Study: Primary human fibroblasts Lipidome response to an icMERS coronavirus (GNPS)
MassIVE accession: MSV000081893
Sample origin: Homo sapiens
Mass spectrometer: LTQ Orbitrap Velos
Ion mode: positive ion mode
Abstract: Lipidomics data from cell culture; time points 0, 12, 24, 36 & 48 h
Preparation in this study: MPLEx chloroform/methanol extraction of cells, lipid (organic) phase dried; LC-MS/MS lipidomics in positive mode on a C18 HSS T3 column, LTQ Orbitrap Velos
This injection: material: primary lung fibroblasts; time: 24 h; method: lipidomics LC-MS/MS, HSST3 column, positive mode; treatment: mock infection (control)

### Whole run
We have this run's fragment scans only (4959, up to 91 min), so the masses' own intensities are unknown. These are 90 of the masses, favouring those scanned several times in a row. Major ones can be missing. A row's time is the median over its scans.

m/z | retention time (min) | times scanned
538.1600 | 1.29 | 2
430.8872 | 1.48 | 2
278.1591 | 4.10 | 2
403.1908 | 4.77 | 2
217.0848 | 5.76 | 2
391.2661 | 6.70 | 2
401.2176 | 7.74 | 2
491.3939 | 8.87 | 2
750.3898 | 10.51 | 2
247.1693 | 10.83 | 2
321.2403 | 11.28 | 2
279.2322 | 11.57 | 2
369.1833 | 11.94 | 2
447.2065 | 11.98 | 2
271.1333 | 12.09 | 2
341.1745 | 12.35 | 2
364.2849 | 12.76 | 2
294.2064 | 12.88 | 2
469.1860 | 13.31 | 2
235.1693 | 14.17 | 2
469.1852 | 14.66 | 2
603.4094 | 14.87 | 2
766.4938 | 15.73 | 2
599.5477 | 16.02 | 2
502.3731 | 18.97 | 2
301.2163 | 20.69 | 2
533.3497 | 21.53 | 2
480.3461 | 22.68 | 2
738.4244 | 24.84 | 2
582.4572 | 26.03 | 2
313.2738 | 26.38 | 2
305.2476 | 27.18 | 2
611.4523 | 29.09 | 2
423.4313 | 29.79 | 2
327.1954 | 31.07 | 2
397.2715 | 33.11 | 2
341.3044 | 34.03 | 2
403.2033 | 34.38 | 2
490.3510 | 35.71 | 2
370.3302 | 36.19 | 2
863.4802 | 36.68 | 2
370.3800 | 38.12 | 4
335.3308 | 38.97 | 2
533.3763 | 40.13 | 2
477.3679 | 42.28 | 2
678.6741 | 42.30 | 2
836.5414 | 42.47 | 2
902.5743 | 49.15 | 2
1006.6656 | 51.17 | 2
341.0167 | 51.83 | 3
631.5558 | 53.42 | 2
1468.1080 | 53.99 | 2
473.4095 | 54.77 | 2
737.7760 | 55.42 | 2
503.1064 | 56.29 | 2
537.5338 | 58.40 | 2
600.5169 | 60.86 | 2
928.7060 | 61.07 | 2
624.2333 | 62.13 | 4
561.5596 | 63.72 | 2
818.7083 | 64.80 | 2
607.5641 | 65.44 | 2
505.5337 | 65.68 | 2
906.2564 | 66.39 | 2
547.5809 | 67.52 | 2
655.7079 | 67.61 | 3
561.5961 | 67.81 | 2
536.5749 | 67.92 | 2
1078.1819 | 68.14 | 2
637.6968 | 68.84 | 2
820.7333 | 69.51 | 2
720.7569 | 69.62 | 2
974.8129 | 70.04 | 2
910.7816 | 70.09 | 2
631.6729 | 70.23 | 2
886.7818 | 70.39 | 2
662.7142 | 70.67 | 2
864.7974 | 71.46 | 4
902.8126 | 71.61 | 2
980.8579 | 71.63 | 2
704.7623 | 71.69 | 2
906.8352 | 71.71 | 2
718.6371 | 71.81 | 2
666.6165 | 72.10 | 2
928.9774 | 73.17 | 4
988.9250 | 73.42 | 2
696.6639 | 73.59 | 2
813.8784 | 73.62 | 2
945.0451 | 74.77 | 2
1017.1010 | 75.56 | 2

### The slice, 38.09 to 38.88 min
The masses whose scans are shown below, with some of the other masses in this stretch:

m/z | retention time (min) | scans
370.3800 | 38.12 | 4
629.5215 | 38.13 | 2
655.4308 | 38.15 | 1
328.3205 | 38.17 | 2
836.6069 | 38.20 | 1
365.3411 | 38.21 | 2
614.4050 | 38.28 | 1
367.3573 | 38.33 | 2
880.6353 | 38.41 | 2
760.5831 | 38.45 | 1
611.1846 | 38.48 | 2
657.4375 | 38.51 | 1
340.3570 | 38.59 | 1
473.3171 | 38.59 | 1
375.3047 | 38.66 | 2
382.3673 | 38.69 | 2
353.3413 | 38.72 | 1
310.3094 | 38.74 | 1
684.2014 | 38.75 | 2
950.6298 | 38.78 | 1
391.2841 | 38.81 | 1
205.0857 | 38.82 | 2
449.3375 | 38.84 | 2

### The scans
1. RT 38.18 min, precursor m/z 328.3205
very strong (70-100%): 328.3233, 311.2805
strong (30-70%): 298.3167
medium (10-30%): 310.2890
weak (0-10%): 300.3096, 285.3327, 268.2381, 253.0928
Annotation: Best ion formula, uncertain: C20H42NO2+.

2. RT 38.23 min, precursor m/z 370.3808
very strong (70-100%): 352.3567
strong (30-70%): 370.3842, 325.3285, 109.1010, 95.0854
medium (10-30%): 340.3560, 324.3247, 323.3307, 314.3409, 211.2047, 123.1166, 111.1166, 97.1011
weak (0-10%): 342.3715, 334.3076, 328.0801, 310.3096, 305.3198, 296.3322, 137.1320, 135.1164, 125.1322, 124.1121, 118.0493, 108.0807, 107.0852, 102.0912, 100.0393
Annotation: By mass alone: 124.1121 C8H14N+, 118.0493 C4H8NO3+, 111.1166 C8H15+, 97.1011 C7H13+.

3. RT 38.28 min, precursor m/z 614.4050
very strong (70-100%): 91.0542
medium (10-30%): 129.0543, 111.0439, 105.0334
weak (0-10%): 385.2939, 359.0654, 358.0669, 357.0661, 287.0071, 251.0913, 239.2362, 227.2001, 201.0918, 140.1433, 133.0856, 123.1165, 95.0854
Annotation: C36H56NO7+; most likely C36H52O7 as [M+NH4]+. No structure assigned.
Fragment ions:
- 385.2939 C22H41O5+
- 239.2362 C16H31O+
- 129.0543 C6H9O3+
- 111.0439 C6H7O2+
- 105.0334 C7H5O+
- 91.0542 C7H7+
Candidates for C36H52O7 [M+NH4]+, with the chance of each:
- CCCCCCCCCCCCCCCC(=O)OCC(O)C1OC(c2ccccc2)OC2COC(c3ccccc3)OC21, p=0.18
- CC(C)CCCCCCCCCCCCC(=O)OCC(O)C1OC(c2ccccc2)OC2COC(c3ccccc3)OC21, p=0.10
- not listed, p=0.72

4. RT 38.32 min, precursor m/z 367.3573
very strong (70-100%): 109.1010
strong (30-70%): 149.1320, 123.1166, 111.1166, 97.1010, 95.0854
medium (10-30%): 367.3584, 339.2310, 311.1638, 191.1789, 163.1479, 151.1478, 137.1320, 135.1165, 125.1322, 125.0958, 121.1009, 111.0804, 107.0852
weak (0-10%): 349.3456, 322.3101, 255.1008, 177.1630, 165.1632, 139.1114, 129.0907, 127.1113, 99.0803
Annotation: C24H47O2+; most likely C24H46O2 as [M+H]+. No structure assigned.
Fragment ions:
- 367.3584 C24H47O2+ (precursor)
- 349.3456 C24H45O+ loss of H2O
- 191.1789 C14H23+
- 177.1630 C13H21+
- 165.1632 C12H21+
- 163.1479 C12H19+
- 151.1478 C11H19+
- 149.1320 C11H17+
- 139.1114 C9H15O+
- 137.1320 C10H17+
- 135.1165 C10H15+
- 129.0907 C7H13O2+
- 127.1113 C8H15O+
- 125.1322 C9H17+
- 125.0958 C8H13O+
- 123.1166 C9H15+
- 121.1009 C9H13+
- 111.1166 C8H15+
- 111.0804 C7H11O+
- 109.1010 C8H13+
- 107.0852 C8H11+
- 99.0803 C6H11O+
- 97.1010 C7H13+
- 95.0854 C7H11+

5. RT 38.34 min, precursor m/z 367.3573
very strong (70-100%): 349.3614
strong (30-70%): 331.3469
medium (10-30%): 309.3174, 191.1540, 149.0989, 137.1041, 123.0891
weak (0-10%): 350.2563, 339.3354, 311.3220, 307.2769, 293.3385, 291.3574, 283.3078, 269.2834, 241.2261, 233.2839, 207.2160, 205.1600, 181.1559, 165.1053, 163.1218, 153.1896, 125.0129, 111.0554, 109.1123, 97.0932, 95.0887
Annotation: Composition C24H47O2+; not identified further. This scan alone may not settle the call. Some main peaks are unassigned, so the spectrum may be mixed.

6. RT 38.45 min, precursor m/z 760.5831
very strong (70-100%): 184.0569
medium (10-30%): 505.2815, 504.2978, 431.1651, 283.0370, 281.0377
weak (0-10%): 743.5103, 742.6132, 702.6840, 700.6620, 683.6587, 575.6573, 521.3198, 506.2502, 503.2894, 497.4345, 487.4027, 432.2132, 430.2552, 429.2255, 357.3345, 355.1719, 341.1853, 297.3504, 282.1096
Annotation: Best ion formula, uncertain: C42H83NO8P+.

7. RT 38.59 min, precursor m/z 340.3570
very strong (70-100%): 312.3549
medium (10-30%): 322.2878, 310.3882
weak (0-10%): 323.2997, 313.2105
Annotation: Best ion formula, uncertain: C22H46NO+. This scan alone may not settle the call.

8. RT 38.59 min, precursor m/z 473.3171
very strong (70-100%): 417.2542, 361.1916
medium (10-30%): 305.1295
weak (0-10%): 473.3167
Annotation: C29H46O3P+; most likely C29H45O3P as [M+H]+. No structure assigned. Likely class: Benzene and substituted derivatives.
Fragment ions:
- 473.3167 C29H46O3P+ (precursor)
- 417.2542 C25H38O3P+ loss of C4H8
- 361.1916 C21H30O3P+
- 305.1295 C17H22O3P+

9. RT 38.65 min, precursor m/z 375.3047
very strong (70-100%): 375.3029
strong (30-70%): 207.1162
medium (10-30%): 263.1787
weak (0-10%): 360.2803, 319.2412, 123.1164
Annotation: Best ion formula, uncertain: C28H39+.
Fragment ions:
- 375.3029 C28H39+ (precursor)
- 319.2412 C24H31+ loss of C4H8
- 263.1787 C20H23+
- 207.1162 C16H15+

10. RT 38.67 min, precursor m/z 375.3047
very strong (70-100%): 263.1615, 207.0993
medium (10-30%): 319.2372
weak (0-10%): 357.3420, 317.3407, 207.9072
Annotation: Best ion formula, uncertain: C28H39+. This scan alone may not settle the call. Some main peaks are unassigned, so the spectrum may be mixed.

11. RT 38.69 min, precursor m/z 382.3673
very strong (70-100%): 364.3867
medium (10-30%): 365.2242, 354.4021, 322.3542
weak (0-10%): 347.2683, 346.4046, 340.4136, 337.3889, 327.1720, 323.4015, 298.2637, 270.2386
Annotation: Composition C24H48NO2+; not identified further. This scan alone may not settle the call. Some main peaks are unassigned, so the spectrum may be mixed.

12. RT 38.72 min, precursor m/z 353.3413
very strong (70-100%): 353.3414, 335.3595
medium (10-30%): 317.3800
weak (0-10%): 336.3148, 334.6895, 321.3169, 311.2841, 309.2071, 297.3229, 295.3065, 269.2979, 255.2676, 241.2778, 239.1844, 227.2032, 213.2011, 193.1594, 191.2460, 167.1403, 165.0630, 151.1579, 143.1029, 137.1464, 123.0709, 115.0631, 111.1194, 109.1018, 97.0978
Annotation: Best ion formula, uncertain: C23H45O2+. This ion alone may not settle the call.

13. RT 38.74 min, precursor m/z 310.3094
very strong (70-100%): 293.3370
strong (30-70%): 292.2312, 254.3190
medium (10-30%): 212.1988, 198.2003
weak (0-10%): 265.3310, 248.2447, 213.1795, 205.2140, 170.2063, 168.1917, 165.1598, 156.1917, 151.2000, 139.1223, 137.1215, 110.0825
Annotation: Best ion formula, uncertain: C20H40NO+. This scan alone may not settle the call.

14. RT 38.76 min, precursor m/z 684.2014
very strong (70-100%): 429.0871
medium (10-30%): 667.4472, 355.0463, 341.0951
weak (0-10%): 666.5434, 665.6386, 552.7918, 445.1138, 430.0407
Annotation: Reads as siloxane background ion. This scan alone may not settle the call.

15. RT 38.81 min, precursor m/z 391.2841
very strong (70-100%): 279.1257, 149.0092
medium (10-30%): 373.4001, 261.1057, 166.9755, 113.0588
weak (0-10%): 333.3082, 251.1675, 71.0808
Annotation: Best ion formula, uncertain: C24H39O4+. This scan alone may not settle the call. Some main peaks are unassigned, so the spectrum may be mixed.

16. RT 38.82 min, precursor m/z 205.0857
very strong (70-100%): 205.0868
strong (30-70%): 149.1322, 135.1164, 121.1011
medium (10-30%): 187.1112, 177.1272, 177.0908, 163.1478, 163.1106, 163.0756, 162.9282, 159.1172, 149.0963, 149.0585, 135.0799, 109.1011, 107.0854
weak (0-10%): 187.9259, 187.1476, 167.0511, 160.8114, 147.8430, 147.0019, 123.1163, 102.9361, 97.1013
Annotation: Composition C12H13O3+; not identified further.

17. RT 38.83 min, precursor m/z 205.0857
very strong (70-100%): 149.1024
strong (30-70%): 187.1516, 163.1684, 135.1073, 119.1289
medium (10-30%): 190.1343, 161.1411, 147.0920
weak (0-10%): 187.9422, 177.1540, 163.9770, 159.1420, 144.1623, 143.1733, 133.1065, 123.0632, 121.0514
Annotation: Composition C12H13O3+; not identified further. This scan alone may not settle the call. Some main peaks are unassigned, so the spectrum may be mixed.

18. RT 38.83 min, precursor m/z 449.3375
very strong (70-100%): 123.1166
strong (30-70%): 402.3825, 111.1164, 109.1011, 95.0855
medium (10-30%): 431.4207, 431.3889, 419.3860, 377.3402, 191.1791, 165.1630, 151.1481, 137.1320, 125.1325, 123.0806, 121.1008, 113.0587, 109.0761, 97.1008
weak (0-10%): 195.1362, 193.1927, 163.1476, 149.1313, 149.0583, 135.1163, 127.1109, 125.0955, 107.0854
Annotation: By mass alone: 151.1481 C11H19+, 125.1325 C9H17+, 111.1164 C8H15+, 109.0761 C6H9N2+, 97.1008 C7H13+.

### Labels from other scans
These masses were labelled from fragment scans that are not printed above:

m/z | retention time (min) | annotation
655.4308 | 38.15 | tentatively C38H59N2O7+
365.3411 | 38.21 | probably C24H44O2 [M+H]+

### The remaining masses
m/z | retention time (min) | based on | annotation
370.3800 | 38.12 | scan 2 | unknown
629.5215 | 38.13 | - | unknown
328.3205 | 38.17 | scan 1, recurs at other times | tentatively C20H42NO2+ (perhaps background, or a peak's tail)
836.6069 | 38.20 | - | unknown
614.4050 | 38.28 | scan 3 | probably C36H52O7 [M+NH4]+
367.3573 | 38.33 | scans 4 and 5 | probably C24H46O2 [M+H]+
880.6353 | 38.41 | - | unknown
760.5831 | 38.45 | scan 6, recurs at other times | tentatively C42H83NO8P+ (perhaps background, or a peak's tail)
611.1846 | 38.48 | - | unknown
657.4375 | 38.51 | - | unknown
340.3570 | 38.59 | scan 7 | tentatively C22H46NO+
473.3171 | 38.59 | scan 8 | probably C29H45O3P [M+H]+
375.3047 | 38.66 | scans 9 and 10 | tentatively C28H39+
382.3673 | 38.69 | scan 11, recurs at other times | probably C24H48NO2+ (the spectrum may be mixed) (perhaps background, or a peak's tail)
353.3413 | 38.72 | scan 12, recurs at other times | tentatively C23H45O2+ (perhaps background, or a peak's tail)
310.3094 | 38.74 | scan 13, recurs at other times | tentatively C20H40NO+ (perhaps background, or a peak's tail)
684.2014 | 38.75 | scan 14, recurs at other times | probably a siloxane background ion (perhaps background, or a peak's tail)
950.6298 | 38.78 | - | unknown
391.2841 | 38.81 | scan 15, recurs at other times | tentatively C24H39O4+ (the spectrum may be mixed) (perhaps background, or a peak's tail)
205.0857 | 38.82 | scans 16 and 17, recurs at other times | probably C12H13O3+ (perhaps background, or a peak's tail)
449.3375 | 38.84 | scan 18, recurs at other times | unknown (perhaps background, or a peak's tail)